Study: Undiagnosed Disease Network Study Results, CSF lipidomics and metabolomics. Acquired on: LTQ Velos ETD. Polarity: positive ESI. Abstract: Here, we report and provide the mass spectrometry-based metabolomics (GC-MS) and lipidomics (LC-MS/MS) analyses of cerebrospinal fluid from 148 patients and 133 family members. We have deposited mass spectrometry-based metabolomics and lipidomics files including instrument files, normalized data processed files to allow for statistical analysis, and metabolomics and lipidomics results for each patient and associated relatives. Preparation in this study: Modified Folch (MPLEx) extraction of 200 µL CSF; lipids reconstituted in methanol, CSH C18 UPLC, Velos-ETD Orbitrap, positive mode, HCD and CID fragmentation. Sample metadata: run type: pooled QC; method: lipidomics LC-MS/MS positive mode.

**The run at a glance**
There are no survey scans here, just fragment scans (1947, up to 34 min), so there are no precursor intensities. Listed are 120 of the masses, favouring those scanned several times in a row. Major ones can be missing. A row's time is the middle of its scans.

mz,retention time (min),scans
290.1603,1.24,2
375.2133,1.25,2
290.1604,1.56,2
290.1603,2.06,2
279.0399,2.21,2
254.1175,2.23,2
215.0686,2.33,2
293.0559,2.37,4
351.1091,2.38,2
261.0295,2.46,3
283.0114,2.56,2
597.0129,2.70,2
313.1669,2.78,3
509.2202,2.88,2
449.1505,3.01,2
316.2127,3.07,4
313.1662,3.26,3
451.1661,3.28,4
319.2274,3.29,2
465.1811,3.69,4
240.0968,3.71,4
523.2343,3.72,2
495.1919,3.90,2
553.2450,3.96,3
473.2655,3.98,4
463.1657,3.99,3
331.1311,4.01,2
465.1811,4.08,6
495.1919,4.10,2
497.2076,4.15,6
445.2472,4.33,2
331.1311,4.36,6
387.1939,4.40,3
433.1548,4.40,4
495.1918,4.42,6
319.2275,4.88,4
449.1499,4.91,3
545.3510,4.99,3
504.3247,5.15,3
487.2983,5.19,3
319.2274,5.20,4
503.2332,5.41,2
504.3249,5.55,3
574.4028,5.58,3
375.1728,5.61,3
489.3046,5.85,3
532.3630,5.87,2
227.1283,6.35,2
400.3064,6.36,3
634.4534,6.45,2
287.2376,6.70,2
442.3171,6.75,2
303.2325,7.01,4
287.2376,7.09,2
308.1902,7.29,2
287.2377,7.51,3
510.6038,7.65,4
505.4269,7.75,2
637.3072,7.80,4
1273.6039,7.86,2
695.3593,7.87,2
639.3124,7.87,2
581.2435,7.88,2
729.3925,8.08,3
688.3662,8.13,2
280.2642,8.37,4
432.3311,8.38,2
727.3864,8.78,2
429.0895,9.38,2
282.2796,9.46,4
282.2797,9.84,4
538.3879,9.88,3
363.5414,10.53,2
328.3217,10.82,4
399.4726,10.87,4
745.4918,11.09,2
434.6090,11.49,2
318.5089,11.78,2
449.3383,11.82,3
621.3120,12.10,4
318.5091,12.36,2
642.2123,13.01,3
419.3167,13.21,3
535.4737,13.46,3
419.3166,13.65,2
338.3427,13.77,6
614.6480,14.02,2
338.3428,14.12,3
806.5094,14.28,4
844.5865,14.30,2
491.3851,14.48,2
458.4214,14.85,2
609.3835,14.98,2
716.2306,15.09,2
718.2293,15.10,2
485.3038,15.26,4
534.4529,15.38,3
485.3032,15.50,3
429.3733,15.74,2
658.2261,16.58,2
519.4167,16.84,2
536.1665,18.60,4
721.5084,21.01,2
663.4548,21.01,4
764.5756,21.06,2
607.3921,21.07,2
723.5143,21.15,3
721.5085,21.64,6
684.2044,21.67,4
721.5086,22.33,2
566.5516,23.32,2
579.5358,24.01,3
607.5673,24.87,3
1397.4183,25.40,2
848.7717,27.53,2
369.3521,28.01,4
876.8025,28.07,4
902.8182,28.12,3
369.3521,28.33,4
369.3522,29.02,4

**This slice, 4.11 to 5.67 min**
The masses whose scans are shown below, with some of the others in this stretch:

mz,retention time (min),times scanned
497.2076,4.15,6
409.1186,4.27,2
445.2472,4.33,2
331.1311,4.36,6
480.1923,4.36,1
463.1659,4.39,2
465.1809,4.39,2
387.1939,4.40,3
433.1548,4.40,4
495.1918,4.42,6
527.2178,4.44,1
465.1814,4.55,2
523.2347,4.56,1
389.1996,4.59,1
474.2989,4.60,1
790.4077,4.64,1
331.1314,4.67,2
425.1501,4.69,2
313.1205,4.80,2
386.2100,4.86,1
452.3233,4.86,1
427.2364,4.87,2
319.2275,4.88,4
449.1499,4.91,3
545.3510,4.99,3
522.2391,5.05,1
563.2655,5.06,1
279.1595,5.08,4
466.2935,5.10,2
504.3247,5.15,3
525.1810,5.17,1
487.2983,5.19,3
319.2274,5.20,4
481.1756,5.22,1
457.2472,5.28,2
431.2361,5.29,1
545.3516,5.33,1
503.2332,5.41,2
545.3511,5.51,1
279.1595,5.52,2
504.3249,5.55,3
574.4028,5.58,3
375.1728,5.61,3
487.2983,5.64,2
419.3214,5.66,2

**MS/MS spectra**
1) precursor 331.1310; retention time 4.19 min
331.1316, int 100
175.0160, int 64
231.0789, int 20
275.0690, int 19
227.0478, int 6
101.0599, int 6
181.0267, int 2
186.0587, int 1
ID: Tentative composition C15H24O6P+. Estimated probability 0.50.
Ranked candidates for C15H23O6P [M+H]+: 15% CCCCOP(=O)(OCC1(CO)COC1)Oc1ccccc1 (in silico); 85% something else
Assigned peaks: 101.0599 C5H9O2+; 175.0160 C6H8O4P+; 227.0478 C10H12O4P+; 231.0789 C10H16O4P+; 275.0690 C11H16O6P+; 331.1316 C15H24O6P+ precursor

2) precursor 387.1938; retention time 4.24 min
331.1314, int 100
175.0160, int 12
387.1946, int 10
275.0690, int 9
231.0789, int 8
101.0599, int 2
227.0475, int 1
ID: Neutral losses: C4H8 to 331.1314. Ranked ion formulas (unconfirmed): C19H32O6P+, score 0.53; C24H28NaO3+, score 0.08. If right, neutral C19H31O6P, [M+H]+. If C19H32O6P+: peaks explained: 331.1314 C15H24O6P+, 275.0690 C11H16O6P+, 231.0789 C10H16O4P+, 175.0160 C6H8O4P+.

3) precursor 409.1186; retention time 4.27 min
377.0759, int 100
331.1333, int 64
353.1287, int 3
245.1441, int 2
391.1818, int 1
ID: Likely metal adduct ion. A better scan would help confirm this. Estimated probability 0.79.

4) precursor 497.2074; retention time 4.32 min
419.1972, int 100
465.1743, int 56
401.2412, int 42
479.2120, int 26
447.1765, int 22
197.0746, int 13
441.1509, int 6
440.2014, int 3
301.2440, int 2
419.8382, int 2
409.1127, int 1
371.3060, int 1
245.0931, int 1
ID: Tentative composition C25H30ClN6O3+. A better scan would help confirm this.

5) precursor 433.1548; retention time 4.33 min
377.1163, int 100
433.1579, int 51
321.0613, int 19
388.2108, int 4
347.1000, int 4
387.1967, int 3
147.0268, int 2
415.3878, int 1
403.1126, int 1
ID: Ranked ion formulas (unconfirmed): C20H25N4O5S+, score 0.29.

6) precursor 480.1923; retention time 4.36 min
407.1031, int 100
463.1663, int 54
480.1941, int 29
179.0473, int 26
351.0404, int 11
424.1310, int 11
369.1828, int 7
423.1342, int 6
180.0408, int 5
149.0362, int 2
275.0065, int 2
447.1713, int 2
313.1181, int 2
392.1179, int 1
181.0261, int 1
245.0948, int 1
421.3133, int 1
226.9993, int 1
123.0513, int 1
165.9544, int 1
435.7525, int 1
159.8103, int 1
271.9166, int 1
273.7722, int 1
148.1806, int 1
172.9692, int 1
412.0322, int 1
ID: Neutral losses: NH3 to 463.1663. Ranked ion formulas (unconfirmed): C24H31N3NaO4S+, score 0.13.

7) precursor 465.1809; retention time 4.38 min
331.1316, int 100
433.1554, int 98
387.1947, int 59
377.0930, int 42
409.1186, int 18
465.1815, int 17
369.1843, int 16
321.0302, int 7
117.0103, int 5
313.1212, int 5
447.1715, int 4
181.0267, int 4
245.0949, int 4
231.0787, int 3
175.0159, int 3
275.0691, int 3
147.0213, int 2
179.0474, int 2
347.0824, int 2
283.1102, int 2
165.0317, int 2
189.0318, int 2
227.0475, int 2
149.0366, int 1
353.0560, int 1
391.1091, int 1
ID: Neutral losses: CH4O to 433.1554, C4H8 to 409.1186. Ranked ion formulas (unconfirmed): C22H35KO6P+, score 0.41.

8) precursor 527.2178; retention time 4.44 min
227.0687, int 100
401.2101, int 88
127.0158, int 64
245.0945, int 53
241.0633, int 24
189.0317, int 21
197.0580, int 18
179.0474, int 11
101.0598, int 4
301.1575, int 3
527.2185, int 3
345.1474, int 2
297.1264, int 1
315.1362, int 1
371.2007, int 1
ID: C22H41O10P2+; most likely C22H40O10P2 as [M+H]+. No structure assigned. Estimated probability 0.81.
Ranked candidates for C22H40O10P2 [M+H]+: 14% COP(=O)(OC)OCC(CO)(CO)COP(=O)(OC)Oc1ccc(C(C)(C)C)cc1C(C)(C)C (in silico); 86% something else
Assigned peaks: 101.0598 C5H9O2+; 127.0158 C2H8O4P+; 179.0474 C6H12O4P+; 189.0317 C7H10O4P+; 197.0580 C6H14O5P+; 227.0687 C7H16O6P+; 241.0633 C11H14O4P+; 245.0945 C11H18O4P+; 401.2101 C20H34O6P+; 527.2185 C22H41O10P2+ precursor

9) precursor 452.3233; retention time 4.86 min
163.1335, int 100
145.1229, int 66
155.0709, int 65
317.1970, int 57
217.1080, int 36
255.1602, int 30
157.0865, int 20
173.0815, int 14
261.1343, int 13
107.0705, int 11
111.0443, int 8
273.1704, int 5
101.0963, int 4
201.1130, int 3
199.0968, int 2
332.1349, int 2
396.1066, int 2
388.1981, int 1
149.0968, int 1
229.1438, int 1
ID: [M+NH4]+ of C22H42O8; best candidate, uncertain: Bis[2-(2-butoxyethoxy)ethyl] hexandioate, CCCCOCCOCCOC(=O)CCCCC(=O)OCCOCCOCCCC. Estimated probability 0.65.
Ranked candidates for C22H42O8 [M+NH4]+: 65% Bis[2-(2-butoxyethoxy)ethyl] hexandioate, CCCCOCCOCCOC(=O)CCCCC(=O)OCCOCCOCCCC; 5% bis[2-[2-(2-methylpropoxy)ethoxy]ethyl] hexanedioate, CC(C)COCCOCCOC(=O)CCCCC(=O)OCCOCCOCC(C)C; 30% something else
Assigned peaks: 107.0705 C4H11O3+; 111.0443 C6H7O2+; 145.1229 C8H17O2+; 155.0709 C8H11O3+; 157.0865 C8H13O3+; 163.1335 C8H19O3+; 173.0815 C8H13O4+; 217.1080 C10H17O5+

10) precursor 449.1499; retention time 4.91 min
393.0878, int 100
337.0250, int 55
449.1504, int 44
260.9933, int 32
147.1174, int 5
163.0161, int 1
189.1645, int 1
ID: Neutral losses: C4H8 to 393.0878. Ranked ion formulas (unconfirmed): C19H31O8P2+, score 0.35; C24H27NaO5P+, score 0.09.

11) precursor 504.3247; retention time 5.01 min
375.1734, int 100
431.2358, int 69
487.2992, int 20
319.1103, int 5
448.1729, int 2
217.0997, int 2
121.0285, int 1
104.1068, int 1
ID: Tentative composition C29H47NO4P+. Estimated probability 0.59.
Ranked candidates for C29H43O4P [M+NH4]+: 47% CC(C)(C)c1cc2c(c(C(C)(C)C)c1)OP(=O)(O)Oc1c(cc(C(C)(C)C)cc1C(C)(C)C)C2; 53% something else
Assigned peaks: 319.1103 C17H20O4P+; 375.1734 C21H28O4P+; 431.2358 C25H36O4P+; 487.2992 C29H44O4P+

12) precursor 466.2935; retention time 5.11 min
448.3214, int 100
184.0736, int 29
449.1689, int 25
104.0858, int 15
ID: Tentative composition C22H45NO7P+. Much of the strong signal is not assigned to this ion.

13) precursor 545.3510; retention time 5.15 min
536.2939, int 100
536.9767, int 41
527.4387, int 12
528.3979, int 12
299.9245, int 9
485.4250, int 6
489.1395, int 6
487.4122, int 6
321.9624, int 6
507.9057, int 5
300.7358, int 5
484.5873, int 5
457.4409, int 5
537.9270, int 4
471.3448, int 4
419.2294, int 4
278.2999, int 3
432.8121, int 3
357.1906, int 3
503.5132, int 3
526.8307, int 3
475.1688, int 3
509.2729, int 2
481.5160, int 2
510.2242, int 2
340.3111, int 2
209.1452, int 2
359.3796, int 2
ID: Tentative composition C31H50N2O4P+. This ion alone may not settle the call. Much of the strong signal is not assigned to this ion.

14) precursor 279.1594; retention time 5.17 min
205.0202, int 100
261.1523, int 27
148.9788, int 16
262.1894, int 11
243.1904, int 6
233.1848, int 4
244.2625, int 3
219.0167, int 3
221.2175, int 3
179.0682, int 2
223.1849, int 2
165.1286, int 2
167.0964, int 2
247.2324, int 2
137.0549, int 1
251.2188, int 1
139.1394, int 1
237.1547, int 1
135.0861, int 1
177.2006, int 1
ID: Composition C16H23O4+; not identified further. A better scan would help confirm this. Much of the strong signal is not assigned to this ion.

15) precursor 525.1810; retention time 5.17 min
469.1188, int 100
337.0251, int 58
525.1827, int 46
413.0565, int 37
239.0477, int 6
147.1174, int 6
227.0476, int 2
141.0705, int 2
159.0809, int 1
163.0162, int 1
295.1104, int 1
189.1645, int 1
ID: Tentative composition C25H35O8P2+. Estimated probability 0.67.
Ranked candidates for C25H34O8P2 [M+H]+: 13% CC(C)(C)c1ccc(OP2(=O)OCC3(COP(=O)(Oc4ccccc4)OC3)CO2)c(C(C)(C)C)c1 (in silico); 87% something else
Assigned peaks: 147.1174 C11H15+; 239.0477 C11H12O4P+; 337.0251 C11H15O8P2+; 413.0565 C17H19O8P2+; 469.1188 C21H27O8P2+; 525.1827 C25H35O8P2+ precursor

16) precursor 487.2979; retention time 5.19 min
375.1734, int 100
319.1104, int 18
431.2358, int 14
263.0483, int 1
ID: [M+H]+ of C29H43O4P; best candidate, uncertain: CC(C)(C)c1cc2c(c(C(C)(C)C)c1)OP(=O)(O)Oc1c(cc(C(C)(C)C)cc1C(C)(C)C)C2. Estimated probability 0.54. Likely class: Organic phosphoric acids and derivatives.
Ranked candidates for C29H43O4P [M+H]+: 54% CC(C)(C)c1cc2c(c(C(C)(C)C)c1)OP(=O)(O)Oc1c(cc(C(C)(C)C)cc1C(C)(C)C)C2; 4% CC(C)(C)c1ccc2c(C(C)(C)C)c1Cc1c(C(C)(C)C)ccc(c1C(C)(C)C)OP(=O)(O)O2; 4% COP1(=O)Oc2c(cc(C(C)(C)C)cc2C(C)(C)C)-c2cc(C(C)(C)C)cc(C(C)(C)C)c2O1; 4% CC(C)(C)c1cc2c(c(C(C)(C)C)c1)Cc1c(cc(C(C)(C)C)cc1C(C)(C)C)OP(=O)(O)O2; 34% something else
Assigned peaks: 319.1104 C17H20O4P+; 375.1734 C21H28O4P+; 431.2358 C25H36O4P+

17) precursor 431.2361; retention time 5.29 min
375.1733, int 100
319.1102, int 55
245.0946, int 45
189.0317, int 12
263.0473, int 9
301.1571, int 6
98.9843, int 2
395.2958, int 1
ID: Neutral losses: C4H8 to 375.1733. Ranked ion formulas (unconfirmed): C25H36O4P+, score 0.64. If right, neutral C25H35O4P, [M+H]+. If C25H36O4P+: assigned ions: 375.1733 C21H28O4P+, 319.1102 C17H20O4P+, 301.1571 C15H26O4P+, 263.0473 C13H12O4P+, 245.0946 C11H18O4P+, 189.0317 C7H10O4P+.

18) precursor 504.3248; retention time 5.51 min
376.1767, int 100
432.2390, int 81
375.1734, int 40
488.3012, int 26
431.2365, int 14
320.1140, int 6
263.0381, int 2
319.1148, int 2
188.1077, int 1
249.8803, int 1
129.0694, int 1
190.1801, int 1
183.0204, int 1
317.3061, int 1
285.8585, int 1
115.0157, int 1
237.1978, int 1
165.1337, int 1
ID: Tentative composition C29H47NO4P+. A better scan would help confirm this.

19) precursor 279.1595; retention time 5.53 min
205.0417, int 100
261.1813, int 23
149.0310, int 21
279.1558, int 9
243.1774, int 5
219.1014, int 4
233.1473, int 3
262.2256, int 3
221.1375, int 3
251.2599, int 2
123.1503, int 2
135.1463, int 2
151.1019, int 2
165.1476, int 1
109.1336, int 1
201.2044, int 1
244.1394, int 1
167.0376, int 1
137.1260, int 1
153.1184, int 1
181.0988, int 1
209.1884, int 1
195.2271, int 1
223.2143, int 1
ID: Composition C16H23O4+; not identified further. A better scan would help confirm this. Much of the strong signal is not assigned to this ion.

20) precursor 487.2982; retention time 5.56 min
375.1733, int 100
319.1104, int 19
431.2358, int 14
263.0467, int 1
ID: [M+H]+ of C29H43O4P; best candidate, uncertain: CC(C)(C)c1cc2c(c(C(C)(C)C)c1)OP(=O)(O)Oc1c(cc(C(C)(C)C)cc1C(C)(C)C)C2. Estimated probability 0.54. Likely class: Organic phosphoric acids and derivatives.
Ranked candidates for C29H43O4P [M+H]+: 54% CC(C)(C)c1cc2c(c(C(C)(C)C)c1)OP(=O)(O)Oc1c(cc(C(C)(C)C)cc1C(C)(C)C)C2; 4% CC(C)(C)c1ccc2c(C(C)(C)C)c1Cc1c(C(C)(C)C)ccc(c1C(C)(C)C)OP(=O)(O)O2; 4% COP1(=O)Oc2c(cc(C(C)(C)C)cc2C(C)(C)C)-c2cc(C(C)(C)C)cc(C(C)(C)C)c2O1; 4% CC(C)(C)c1cc2c(c(C(C)(C)C)c1)Cc1c(cc(C(C)(C)C)cc1C(C)(C)C)OP(=O)(O)O2; 34% something else
Assigned peaks: 319.1104 C17H20O4P+; 375.1733 C21H28O4P+; 431.2358 C25H36O4P+

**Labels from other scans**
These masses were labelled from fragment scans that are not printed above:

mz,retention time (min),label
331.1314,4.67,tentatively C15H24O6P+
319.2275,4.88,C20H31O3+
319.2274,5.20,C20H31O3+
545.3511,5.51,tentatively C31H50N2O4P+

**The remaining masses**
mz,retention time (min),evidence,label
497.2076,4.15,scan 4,tentatively C25H30ClN6O3+
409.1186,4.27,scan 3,probably a metal adduct ion
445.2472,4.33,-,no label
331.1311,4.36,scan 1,tentatively C15H24O6P+
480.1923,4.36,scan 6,no label
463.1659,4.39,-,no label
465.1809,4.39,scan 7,no label
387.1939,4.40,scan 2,no label
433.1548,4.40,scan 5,no label
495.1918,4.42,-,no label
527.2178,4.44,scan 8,probably C22H40O10P2 [M+H]+
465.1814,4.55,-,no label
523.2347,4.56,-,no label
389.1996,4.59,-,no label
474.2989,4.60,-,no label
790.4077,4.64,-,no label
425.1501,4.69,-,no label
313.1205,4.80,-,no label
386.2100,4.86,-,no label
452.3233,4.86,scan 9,"tentatively Bis[2-(2-butoxyethoxy)ethyl] hexandioate, C22H42O8 [M+NH4]+, usually a lab contaminant"
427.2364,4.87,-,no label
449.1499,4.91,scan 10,no label
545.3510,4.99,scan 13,tentatively C31H50N2O4P+ (the spectrum may be mixed)
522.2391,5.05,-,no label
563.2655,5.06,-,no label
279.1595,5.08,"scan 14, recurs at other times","probably C16H23O4+ (the spectrum may be mixed) (perhaps background, or a peak's tail)"
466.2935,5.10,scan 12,tentatively C22H45NO7P+ (the spectrum may be mixed)
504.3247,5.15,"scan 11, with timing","probably [M+NH4]+ of the molecule that gives 487.2983 (C29H43O4P), usually a lab contaminant"
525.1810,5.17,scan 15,tentatively C25H35O8P2+
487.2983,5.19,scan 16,"tentatively CC(C)(C)c1cc2c(c(C(C)(C)C)c1)OP(=O)(O)Oc1c(cc(C(C)(C)C)cc1C(C)(C)C)C2, C29H43O4P [M+H]+, usually a lab contaminant"
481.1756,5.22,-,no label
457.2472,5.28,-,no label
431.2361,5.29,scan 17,no label
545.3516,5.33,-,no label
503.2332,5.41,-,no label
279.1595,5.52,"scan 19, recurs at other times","probably C16H23O4+ (the spectrum may be mixed) (perhaps background, or a peak's tail)"
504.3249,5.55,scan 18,tentatively C29H47NO4P+
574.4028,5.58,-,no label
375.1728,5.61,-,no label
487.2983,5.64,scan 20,"tentatively CC(C)(C)c1cc2c(c(C(C)(C)C)c1)OP(=O)(O)Oc1c(cc(C(C)(C)C)cc1C(C)(C)C)C2, C29H43O4P [M+H]+, usually a lab contaminant"
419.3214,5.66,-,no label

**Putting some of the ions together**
- At 5.19 min, 2 masses probably come from one molecule, tentatively CC(C)(C)c1cc2c(c(C(C)(C)C)c1)OP(=O)(O)Oc1c(cc(C(C)(C)C)cc1C(C)(C)C)C2 (C29H43O4P), usually a lab contaminant: 487.2983 [M+H]+ and 504.3247 [M+NH4]+.